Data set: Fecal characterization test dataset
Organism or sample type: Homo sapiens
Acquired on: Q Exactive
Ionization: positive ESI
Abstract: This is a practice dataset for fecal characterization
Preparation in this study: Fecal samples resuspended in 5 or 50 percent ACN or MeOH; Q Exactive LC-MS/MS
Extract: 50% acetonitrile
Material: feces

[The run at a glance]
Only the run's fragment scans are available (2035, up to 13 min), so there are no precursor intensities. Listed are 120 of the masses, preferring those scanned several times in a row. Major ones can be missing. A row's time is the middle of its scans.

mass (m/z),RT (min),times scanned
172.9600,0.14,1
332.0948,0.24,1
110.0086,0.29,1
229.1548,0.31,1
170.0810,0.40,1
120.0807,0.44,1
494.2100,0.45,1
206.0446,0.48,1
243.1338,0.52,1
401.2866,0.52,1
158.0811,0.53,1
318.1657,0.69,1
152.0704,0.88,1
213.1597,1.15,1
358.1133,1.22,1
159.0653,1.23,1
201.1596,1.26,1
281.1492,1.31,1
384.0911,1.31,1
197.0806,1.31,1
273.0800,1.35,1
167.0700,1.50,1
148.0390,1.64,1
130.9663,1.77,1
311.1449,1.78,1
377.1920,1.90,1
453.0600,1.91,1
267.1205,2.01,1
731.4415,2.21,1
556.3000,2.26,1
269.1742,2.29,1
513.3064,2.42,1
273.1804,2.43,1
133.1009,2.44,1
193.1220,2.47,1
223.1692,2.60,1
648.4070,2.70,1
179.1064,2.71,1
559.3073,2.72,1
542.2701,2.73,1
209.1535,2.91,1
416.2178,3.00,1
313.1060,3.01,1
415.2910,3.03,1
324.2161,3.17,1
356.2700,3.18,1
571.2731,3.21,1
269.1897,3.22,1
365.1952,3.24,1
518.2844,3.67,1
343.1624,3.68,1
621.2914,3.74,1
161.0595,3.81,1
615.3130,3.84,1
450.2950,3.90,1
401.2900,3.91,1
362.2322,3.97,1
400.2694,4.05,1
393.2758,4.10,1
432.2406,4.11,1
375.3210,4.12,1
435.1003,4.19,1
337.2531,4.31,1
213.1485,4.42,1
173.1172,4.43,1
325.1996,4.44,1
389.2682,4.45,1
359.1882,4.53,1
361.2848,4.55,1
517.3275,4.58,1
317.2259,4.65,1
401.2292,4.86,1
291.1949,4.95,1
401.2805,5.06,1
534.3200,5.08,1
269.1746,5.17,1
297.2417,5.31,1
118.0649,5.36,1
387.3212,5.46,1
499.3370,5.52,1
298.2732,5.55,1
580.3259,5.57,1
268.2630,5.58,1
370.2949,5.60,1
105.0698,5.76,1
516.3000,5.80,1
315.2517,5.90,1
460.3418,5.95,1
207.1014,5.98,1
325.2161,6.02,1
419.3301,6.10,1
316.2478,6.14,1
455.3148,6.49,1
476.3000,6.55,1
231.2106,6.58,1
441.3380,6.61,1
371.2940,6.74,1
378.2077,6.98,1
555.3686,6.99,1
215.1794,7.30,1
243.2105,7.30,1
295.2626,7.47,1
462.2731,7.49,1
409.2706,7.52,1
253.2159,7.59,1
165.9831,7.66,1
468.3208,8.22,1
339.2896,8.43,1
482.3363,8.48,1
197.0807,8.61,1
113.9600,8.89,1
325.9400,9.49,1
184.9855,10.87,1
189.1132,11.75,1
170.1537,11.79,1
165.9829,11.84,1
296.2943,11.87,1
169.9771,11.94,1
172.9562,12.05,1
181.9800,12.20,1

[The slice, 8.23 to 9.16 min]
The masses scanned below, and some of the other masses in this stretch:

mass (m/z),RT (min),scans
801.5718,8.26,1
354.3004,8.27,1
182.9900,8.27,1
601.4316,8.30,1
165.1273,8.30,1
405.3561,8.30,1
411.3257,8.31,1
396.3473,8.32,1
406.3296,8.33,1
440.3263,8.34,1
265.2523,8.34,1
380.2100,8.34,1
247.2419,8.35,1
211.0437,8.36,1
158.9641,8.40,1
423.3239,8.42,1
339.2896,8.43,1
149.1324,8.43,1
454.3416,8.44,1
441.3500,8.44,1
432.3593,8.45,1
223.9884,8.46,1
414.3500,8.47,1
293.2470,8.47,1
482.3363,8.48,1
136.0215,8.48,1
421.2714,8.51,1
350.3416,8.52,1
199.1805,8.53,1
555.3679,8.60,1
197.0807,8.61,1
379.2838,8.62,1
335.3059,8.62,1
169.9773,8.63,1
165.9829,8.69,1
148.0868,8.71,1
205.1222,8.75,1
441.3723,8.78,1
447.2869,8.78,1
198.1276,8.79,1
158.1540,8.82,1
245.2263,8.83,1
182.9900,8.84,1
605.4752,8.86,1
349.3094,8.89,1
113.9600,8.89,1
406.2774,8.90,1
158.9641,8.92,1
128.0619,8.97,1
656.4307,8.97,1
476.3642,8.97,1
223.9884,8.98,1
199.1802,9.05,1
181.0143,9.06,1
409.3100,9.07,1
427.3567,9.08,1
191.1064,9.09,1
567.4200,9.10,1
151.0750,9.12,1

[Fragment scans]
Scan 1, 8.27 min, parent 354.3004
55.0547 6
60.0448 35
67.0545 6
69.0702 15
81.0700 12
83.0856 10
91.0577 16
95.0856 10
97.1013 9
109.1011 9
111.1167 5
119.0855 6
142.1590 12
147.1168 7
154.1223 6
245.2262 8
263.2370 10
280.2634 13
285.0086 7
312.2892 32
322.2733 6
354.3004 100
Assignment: C21H40NO3+; most likely C21H39NO3 as [M+H]+. No structure assigned. Estimated probability 0.77. Likely class: Fatty Acyls.
Possible structures (probability):
  methyl 10-acetamido-9-hydroxyoctadecanoate, CCCCCCCCC(NC(C)=O)C(O)CCCCCCCC(=O)OC as [M+H-H2O]+ (0.18)
  CCCCCCCCC1N=C(C)OC1CCCCCCCC(=O)OC as [M+H]+ (0.08)
  methyl 8-[(2S,3R)-1-acetyl-3-octylaziridin-2-yl]octanoate, CCCCCCCCC1C(CCCCCCCC(=O)OC)N1C(C)=O as [M+H]+ (0.07)
  CCCCCCCCC1OC(C)=NC1CCCCCCCC(=O)OC as [M+H]+ (0.06)
  not listed (0.61)
Annotated peaks:
  m/z 55.0547 C4H7+
  m/z 60.0448 C2H6NO+
  m/z 67.0545 C5H7+
  m/z 69.0702 C5H9+
  m/z 81.0700 C6H9+
  m/z 83.0856 C6H11+
  m/z 95.0856 C7H11+
  m/z 97.1013 C7H13+
  m/z 109.1011 C8H13+
  m/z 111.1167 C8H15+
  m/z 119.0855 C9H11+
  m/z 142.1590 C9H20N+
  m/z 147.1168 C11H15+
  m/z 154.1223 C9H16NO+
  m/z 245.2262 C18H29+
  m/z 263.2370 C18H31O+
  m/z 280.2634 C18H34NO+
  m/z 312.2892 C19H38NO2+
  m/z 322.2733 C20H36NO2+
  m/z 354.3004 C21H40NO3+ (precursor)

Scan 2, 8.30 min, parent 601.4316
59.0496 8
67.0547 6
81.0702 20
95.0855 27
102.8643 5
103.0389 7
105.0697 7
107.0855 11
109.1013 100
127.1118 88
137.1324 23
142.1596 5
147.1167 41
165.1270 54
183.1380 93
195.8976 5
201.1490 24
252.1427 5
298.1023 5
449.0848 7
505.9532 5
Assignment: Ranked ion formulas (unconfirmed): C33H61O9+ 0.33; C34H57N4O5+ 0.13. Fragments with one fitting formula: 147.1167 C11H15+, 142.1596 C9H20N+, 137.1324 C10H17+, 127.1118 C8H15O+, 109.1013 C8H13+, 107.0855 C8H11+, 105.0697 C8H9+, 103.0389 C4H7O3+, 95.0855 C7H11+, 81.0702 C6H9+, 67.0547 C5H7+, 59.0496 C3H7O+.

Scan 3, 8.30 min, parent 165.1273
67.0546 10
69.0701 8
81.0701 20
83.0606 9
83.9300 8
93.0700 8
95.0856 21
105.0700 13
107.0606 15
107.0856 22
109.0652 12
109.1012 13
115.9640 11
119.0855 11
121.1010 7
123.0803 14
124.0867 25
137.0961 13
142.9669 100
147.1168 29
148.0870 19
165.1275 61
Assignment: Composition C11H17O+; not identified further.

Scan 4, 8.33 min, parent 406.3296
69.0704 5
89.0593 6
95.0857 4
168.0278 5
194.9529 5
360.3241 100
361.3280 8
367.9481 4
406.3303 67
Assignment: Best ion formula, uncertain: C23H45NNaO3+. A better scan would help confirm this. Estimated probability 0.76.
Possible structures for C23H45NO3 [M+Na]+ (probability):
  11-(dodecanoylamino)undecanoic acid, CCCCCCCCCCCC(=O)NCCCCCCCCCCC(=O)O (0.05)
  Serinolamide A, CCCCCCCCCCCCCC=CCCC(=O)N(C)C(CO)COC (0.03)
  not listed (0.92)
Annotated peaks:
  m/z 69.0704 C5H9+
  m/z 95.0857 C7H11+
  m/z 360.3241 C22H43NNaO+
  m/z 406.3303 C23H45NNaO3+ (precursor)

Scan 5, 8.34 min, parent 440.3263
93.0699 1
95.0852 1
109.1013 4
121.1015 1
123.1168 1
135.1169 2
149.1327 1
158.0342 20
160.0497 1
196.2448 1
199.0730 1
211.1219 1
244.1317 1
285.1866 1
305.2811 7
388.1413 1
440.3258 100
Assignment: Fragments with one fitting formula: 135.1169 C10H15+, 123.1168 C9H15+, 121.1015 C9H13+, 109.1013 C8H13+, 93.0699 C7H9+.

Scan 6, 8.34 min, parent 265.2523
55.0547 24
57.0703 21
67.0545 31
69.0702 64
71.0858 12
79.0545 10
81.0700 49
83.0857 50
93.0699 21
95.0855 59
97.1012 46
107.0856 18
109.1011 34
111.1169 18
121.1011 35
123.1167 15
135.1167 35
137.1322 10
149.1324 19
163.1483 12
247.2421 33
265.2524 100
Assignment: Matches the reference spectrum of FA 18:1: C18H34O2, ion [M+H-H2O]+. (fatty acid).
Annotated peaks:
  m/z 55.0547 C4H7+
  m/z 57.0703 C4H9+
  m/z 67.0545 C5H7+
  m/z 69.0702 C5H9+
  m/z 71.0858 C5H11+
  m/z 79.0545 C6H7+
  m/z 81.0700 C6H9+
  m/z 83.0857 C6H11+
  m/z 93.0699 C7H9+
  m/z 95.0855 C7H11+
  m/z 97.1012 C7H13+
  m/z 107.0856 C8H11+
  m/z 109.1011 C8H13+
  m/z 111.1169 C8H15+
  m/z 121.1011 C9H13+
  m/z 123.1167 C9H15+
  m/z 135.1167 C10H15+
  m/z 137.1322 C10H17+
  m/z 149.1324 C11H17+
  m/z 163.1483 C12H19+
  m/z 247.2421 C18H31+
  m/z 265.2524 C18H33O+ (precursor)

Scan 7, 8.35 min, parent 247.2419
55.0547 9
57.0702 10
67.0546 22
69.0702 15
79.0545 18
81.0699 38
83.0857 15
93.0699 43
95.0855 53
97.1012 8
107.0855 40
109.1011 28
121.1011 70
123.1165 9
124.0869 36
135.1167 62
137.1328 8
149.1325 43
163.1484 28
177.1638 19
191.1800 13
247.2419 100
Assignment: Comes out with scan 6, and together they fit one molecule, C18H34O2, as [M+H-H2O]+ there and [M+H-2H2O]+ here. The ion is then C18H31+.
Annotated peaks:
  m/z 55.0547 C4H7+
  m/z 57.0702 C4H9+
  m/z 67.0546 C5H7+
  m/z 69.0702 C5H9+
  m/z 79.0545 C6H7+
  m/z 81.0699 C6H9+
  m/z 83.0857 C6H11+
  m/z 93.0699 C7H9+
  m/z 95.0855 C7H11+
  m/z 97.1012 C7H13+
  m/z 107.0855 C8H11+
  m/z 109.1011 C8H13+
  m/z 121.1011 C9H13+
  m/z 123.1165 C9H15+
  m/z 135.1167 C10H15+
  m/z 137.1328 C10H17+
  m/z 149.1325 C11H17+
  m/z 163.1484 C12H19+
  m/z 177.1638 C13H21+
  m/z 191.1800 C14H23+
  m/z 247.2419 C18H31+ (precursor)

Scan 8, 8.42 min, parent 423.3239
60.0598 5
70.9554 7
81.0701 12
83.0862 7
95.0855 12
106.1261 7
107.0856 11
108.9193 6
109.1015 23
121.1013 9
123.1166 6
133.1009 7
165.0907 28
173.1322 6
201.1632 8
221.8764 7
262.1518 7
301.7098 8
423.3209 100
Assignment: Ranked ion formulas (unconfirmed): C29H43O2+ 0.36. Fragments with one fitting formula: 173.1322 C13H17+, 133.1009 C10H13+, 123.1166 C9H15+, 121.1013 C9H13+, 109.1015 C8H13+, 107.0856 C8H11+, 95.0855 C7H11+, 83.0862 C6H11+, 81.0701 C6H9+.

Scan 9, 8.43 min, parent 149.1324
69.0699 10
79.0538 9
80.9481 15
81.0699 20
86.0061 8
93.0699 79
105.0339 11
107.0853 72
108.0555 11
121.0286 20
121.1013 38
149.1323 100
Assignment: Composition C11H17+; not identified further. Estimated probability 1.00.
Annotated peaks:
  m/z 69.0699 C5H9+
  m/z 79.0538 C6H7+
  m/z 81.0699 C6H9+
  m/z 93.0699 C7H9+
  m/z 107.0853 C8H11+
  m/z 121.1013 C9H13+
  m/z 149.1323 C11H17+ (precursor)

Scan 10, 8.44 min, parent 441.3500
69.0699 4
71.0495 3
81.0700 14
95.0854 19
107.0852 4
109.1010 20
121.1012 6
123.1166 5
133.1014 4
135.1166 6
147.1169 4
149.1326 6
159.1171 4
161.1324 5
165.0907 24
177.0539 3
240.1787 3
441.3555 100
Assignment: Ranked ion formulas (unconfirmed): C25H49N2O2S+ 0.25. Fragments with one fitting formula: 161.1324 C12H17+, 159.1171 C12H15+, 149.1326 C11H17+, 147.1169 C11H15+, 135.1166 C10H15+, 133.1014 C10H13+, 123.1166 C9H15+, 121.1012 C9H13+, 109.1010 C8H13+, 107.0852 C8H11+, 95.0854 C7H11+, 81.0700 C6H9+, 71.0495 C4H7O+, 69.0699 C5H9+.

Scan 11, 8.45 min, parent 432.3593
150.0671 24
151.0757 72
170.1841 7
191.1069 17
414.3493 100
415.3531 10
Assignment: Ranked ion formulas (unconfirmed): C26H46N3O2+ 0.54. The first would be C26H45N3O2 as [M+H]+. If C26H46N3O2+: assigned product ions: 414.3493 C26H44N3O+, 191.1069 C12H15O2+, 151.0757 C9H11O2+. Precursor loses H2O to 414.3493.

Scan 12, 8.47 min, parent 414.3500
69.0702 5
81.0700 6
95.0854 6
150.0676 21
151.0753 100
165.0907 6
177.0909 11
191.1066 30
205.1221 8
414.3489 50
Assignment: Fragments with one fitting formula: 95.0854 C7H11+, 81.0700 C6H9+, 69.0702 C5H9+.

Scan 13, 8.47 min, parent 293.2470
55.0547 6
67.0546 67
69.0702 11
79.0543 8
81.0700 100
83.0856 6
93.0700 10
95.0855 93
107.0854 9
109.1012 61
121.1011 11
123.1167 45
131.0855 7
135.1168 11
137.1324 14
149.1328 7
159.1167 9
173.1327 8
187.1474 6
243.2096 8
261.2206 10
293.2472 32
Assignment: A weak lead: FA 18:3 methyl ester, C19H32O2, [M+H]+. Estimated probability 0.84.
Annotated peaks:
  m/z 55.0547 C4H7+
  m/z 67.0546 C5H7+
  m/z 69.0702 C5H9+
  m/z 79.0543 C6H7+
  m/z 81.0700 C6H9+
  m/z 83.0856 C6H11+
  m/z 93.0700 C7H9+
  m/z 95.0855 C7H11+
  m/z 107.0854 C8H11+
  m/z 109.1012 C8H13+
  m/z 121.1011 C9H13+
  m/z 123.1167 C9H15+
  m/z 131.0855 C10H11+
  m/z 135.1168 C10H15+
  m/z 137.1324 C10H17+
  m/z 149.1328 C11H17+
  m/z 159.1167 C12H15+
  m/z 261.2206 C18H29O+
  m/z 293.2472 C19H33O2+ (precursor)

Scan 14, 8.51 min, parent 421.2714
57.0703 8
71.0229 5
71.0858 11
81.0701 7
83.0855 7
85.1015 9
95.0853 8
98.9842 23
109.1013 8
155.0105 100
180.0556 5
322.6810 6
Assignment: Best ion formula, uncertain: C21H42O6P+. Estimated probability 0.74.
Possible structures for C21H41O6P [M+H]+ (probability):
  CPA(18:0/0:0), CCCCCCCCCCCCCCCCCC(=O)OCC1COP(=O)(O)O1 (0.41)
  not listed (0.59)
Annotated peaks:
  m/z 57.0703 C4H9+
  m/z 71.0858 C5H11+
  m/z 81.0701 C6H9+
  m/z 83.0855 C6H11+
  m/z 85.1015 C6H13+
  m/z 95.0853 C7H11+
  m/z 98.9842 H4O4P+
  m/z 109.1013 C8H13+
  m/z 155.0105 C3H8O5P+

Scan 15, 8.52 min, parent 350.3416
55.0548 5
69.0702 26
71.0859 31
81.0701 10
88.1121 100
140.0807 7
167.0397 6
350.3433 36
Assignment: [M+H]+ of C23H43NO; probably amylamine-C18:2, CCCCCC=CCC=CCCCCCCCC(=O)NCCCCC or a near isomer. Estimated probability 0.87. Likely class: Fatty Acyls.
Possible structures for C23H43NO [M+H]+ (probability):
  amylamine-C18:2, CCCCCC=CCC=CCCCCCCCC(=O)NCCCCC (0.35)
  not listed (0.65)
Annotated peaks:
  m/z 55.0548 C4H7+
  m/z 69.0702 C5H9+
  m/z 71.0859 C5H11+
  m/z 81.0701 C6H9+
  m/z 88.1121 C5H14N+
  m/z 350.3433 C23H44NO+ (precursor)

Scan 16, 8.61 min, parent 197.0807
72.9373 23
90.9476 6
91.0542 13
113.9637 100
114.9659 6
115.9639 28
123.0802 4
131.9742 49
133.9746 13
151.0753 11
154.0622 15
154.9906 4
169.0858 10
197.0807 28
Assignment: C10H13O4+; most likely C10H12O4 as [M+H]+. No structure assigned. Some main peaks are unassigned, so the spectrum may be mixed.

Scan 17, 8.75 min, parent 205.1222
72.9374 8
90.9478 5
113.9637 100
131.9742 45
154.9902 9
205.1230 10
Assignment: Likely inorganic or metal-containing ion. Estimated probability 0.80.

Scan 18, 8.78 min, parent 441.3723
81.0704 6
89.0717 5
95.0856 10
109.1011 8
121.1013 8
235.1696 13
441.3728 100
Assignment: Composition C30H49O2+; not identified further. Estimated probability 0.93.
Annotated peaks:
  m/z 81.0704 C6H9+
  m/z 95.0856 C7H11+
  m/z 109.1011 C8H13+
  m/z 121.1013 C9H13+
  m/z 235.1696 C15H23O2+
  m/z 441.3728 C30H49O2+ (precursor)

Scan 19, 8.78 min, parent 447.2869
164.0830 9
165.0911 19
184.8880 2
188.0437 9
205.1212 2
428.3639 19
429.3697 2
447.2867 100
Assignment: C28H40NaO3+; most likely C28H40O3 as [M+Na]+. No structure assigned. Estimated probability 0.82. Likely class: Prenol lipids. Another ion of the same compound would help confirm this.
Annotated peaks:
  m/z 164.0830 C10H12O2+•
  m/z 165.0911 C10H13O2+
  m/z 188.0437 C9H9NaO3+•
  m/z 447.2867 C28H40NaO3+ (precursor)

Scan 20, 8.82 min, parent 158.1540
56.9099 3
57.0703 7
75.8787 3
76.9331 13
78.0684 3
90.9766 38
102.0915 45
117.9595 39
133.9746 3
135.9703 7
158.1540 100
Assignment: C9H20NO+; most likely C9H19NO as [M+H]+. No structure assigned.

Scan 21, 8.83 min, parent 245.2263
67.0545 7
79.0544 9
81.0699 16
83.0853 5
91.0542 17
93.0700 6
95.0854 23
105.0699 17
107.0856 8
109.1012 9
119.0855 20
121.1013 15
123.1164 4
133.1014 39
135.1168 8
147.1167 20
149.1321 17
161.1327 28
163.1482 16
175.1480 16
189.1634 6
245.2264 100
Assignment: Composition C18H29+; not identified further. Estimated probability 1.00.
Annotated peaks:
  m/z 67.0545 C5H7+
  m/z 79.0544 C6H7+
  m/z 81.0699 C6H9+
  m/z 83.0853 C6H11+
  m/z 91.0542 C7H7+
  m/z 93.0700 C7H9+
  m/z 95.0854 C7H11+
  m/z 105.0699 C8H9+
  m/z 107.0856 C8H11+
  m/z 109.1012 C8H13+
  m/z 119.0855 C9H11+
  m/z 121.1013 C9H13+
  m/z 123.1164 C9H15+
  m/z 133.1014 C10H13+
  m/z 135.1168 C10H15+
  m/z 147.1167 C11H15+
  m/z 149.1321 C11H17+
  m/z 161.1327 C12H17+
  m/z 163.1482 C12H19+
  m/z 175.1480 C13H19+
  m/z 189.1634 C14H21+
  m/z 245.2264 C18H29+ (precursor)

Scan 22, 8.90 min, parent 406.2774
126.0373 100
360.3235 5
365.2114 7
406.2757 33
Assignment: Ranked ion formulas (unconfirmed): C24H40NO2S+ 0.09.

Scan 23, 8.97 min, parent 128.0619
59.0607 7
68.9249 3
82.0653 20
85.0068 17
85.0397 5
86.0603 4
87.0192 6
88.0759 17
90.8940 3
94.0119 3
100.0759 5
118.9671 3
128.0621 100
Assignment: Unassigned.

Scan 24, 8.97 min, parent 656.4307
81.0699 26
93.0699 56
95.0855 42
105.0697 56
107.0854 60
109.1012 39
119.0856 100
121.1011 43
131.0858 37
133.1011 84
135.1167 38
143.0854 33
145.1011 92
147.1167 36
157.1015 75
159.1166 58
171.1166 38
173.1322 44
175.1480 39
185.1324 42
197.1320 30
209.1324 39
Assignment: Ranked ion formulas (unconfirmed): C42H58NO5+ 0.58. If C42H58NO5+: assigned product ions: 209.1324 C16H17+, 197.1320 C15H17+, 185.1324 C14H17+, 175.1480 C13H19+, 173.1322 C13H17+, 171.1166 C13H15+, 159.1166 C12H15+, 157.1015 C12H13+, 147.1167 C11H15+, 145.1011 C11H13+, 143.0854 C11H11+, 135.1167 C10H15+, 133.1011 C10H13+, 131.0858 C10H11+, 121.1011 C9H13+, 119.0856 C9H11+, 109.1012 C8H13+, 107.0854 C8H11+, 105.0697 C8H9+, 95.0855 C7H11+, 93.0699 C7H9+, 81.0699 C6H9+.

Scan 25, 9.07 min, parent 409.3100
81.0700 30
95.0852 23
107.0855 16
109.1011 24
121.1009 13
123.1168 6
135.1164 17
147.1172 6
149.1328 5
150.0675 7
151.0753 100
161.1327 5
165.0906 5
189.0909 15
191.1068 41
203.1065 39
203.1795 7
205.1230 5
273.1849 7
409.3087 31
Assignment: Composition C28H41O2+; not identified further. Estimated probability 0.99. Likely class: Prenol lipids.
Possible structures for C28H42O3 [M+H-H2O]+ (probability):
  13'-Hydroxy-gamma-tocotrienol, CC(=CCCC(C)=CCCC(C)=CCCC1(C)CCc2cc(O)c(C)c(C)c2O1)CO (0.10)
  not listed (0.90)
Annotated peaks:
  m/z 81.0700 C6H9+
  m/z 95.0852 C7H11+
  m/z 107.0855 C8H11+
  m/z 109.1011 C8H13+
  m/z 121.1009 C9H13+
  m/z 123.1168 C9H15+
  m/z 135.1164 C10H15+
  m/z 147.1172 C11H15+
  m/z 149.1328 C11H17+
  m/z 151.0753 C9H11O2+
  m/z 161.1327 C12H17+
  m/z 165.0906 C10H13O2+
  m/z 189.0909 C12H13O2+
  m/z 191.1068 C12H15O2+
  m/z 203.1065 C13H15O2+
  m/z 203.1795 C15H23+
  m/z 205.1230 C13H17O2+
  m/z 273.1849 C18H25O2+
  m/z 409.3087 C28H41O2+ (precursor)

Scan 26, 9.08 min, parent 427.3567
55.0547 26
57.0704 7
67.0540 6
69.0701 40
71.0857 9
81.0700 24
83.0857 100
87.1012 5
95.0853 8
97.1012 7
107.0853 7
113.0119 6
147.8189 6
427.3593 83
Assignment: Composition C29H47O2+; not identified further. Estimated probability 1.00. Likely class: Steroids and steroid derivatives.
Annotated peaks:
  m/z 55.0547 C4H7+
  m/z 57.0704 C4H9+
  m/z 67.0540 C5H7+
  m/z 69.0701 C5H9+
  m/z 71.0857 C5H11+
  m/z 81.0700 C6H9+
  m/z 83.0857 C6H11+
  m/z 95.0853 C7H11+
  m/z 97.1012 C7H13+
  m/z 107.0853 C8H11+
  m/z 427.3593 C29H47O2+ (precursor)

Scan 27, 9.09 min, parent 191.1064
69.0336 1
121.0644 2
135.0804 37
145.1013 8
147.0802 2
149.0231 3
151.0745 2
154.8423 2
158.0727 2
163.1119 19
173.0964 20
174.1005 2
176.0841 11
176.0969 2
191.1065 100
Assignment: Composition C12H15O2+; not identified further. Estimated probability 1.00.
Annotated peaks:
  m/z 69.0336 C4H5O+
  m/z 121.0644 C8H9O+
  m/z 135.0804 C9H11O+
  m/z 145.1013 C11H13+
  m/z 147.0802 C10H11O+
  m/z 151.0745 C9H11O2+
  m/z 163.1119 C11H15O+
  m/z 173.0964 C12H13O+
  m/z 176.0841 C11H12O2+•
  m/z 191.1065 C12H15O2+ (precursor)

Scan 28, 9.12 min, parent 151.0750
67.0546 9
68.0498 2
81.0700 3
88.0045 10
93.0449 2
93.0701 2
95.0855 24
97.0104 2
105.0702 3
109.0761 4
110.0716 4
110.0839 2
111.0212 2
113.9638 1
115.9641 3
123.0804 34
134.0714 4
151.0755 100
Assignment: Composition C9H11O2+; not identified further. Estimated probability 0.99.
Annotated peaks:
  m/z 67.0546 C5H7+
  m/z 81.0700 C6H9+
  m/z 93.0701 C7H9+
  m/z 95.0855 C7H11+
  m/z 105.0702 C8H9+
  m/z 123.0804 C8H11O+
  m/z 151.0755 C9H11O2+ (precursor)

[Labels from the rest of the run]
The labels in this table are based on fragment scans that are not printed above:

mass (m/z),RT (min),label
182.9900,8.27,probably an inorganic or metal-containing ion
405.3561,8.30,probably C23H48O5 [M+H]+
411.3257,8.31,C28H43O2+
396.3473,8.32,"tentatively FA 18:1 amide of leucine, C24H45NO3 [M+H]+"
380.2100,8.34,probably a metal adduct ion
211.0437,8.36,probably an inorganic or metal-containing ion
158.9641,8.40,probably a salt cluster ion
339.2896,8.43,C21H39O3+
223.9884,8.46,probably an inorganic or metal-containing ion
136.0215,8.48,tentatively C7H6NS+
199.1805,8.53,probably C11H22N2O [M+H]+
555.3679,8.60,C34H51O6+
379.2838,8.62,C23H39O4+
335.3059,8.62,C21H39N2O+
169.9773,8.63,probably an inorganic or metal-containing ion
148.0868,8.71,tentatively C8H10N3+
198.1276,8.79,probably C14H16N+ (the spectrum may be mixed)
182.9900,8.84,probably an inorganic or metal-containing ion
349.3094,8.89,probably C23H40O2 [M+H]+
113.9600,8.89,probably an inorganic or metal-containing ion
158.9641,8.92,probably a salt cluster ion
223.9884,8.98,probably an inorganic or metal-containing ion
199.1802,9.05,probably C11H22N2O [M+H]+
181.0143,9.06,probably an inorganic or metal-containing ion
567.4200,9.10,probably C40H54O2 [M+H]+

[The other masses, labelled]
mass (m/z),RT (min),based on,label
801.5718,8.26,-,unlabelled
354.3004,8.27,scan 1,probably C21H39NO3 [M+H]+
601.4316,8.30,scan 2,unlabelled
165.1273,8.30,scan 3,probably C11H17O+
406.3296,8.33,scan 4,tentatively C23H45NNaO3+
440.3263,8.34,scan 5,unlabelled
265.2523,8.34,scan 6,"putatively FA 18:1, C18H34O2 [M+H-H2O]+"
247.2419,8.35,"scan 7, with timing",probably [M+H-2H2O]+ of the molecule that gives 265.2523 (putatively FA 18:1)
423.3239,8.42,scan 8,unlabelled
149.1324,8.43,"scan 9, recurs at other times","C11H17+ (perhaps background, or a peak's tail)"
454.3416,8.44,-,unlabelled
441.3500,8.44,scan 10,unlabelled
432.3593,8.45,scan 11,unlabelled
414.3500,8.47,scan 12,unlabelled
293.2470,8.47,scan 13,"tentatively FA 18:3 methyl ester, C19H32O2 [M+H]+"
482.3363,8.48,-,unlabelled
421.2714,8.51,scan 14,tentatively C21H42O6P+
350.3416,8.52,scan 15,"likely amylamine-C18:2 or an isomer, C23H43NO [M+H]+"
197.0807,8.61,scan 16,probably C10H12O4 [M+H]+ (the spectrum may be mixed)
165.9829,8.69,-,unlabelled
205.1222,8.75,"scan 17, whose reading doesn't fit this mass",unlabelled
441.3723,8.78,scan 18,C30H49O2+
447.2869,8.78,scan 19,probably C28H40O3 [M+Na]+
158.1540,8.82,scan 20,probably C9H19NO [M+H]+
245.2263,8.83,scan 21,C18H29+
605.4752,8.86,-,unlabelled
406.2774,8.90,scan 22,unlabelled
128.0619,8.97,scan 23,unlabelled
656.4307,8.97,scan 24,unlabelled
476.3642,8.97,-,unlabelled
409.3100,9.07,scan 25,C28H41O2+
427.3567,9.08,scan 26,C29H47O2+
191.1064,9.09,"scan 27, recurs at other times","C12H15O2+ (perhaps background, or a peak's tail)"
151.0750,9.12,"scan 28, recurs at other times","C9H11O2+ (perhaps background, or a peak's tail)"

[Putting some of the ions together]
- At 8.34 min, 2 masses probably come from one molecule, putatively FA 18:1 (C18H34O2): 265.2523 [M+H-H2O]+ and 247.2419 [M+H-2H2O]+.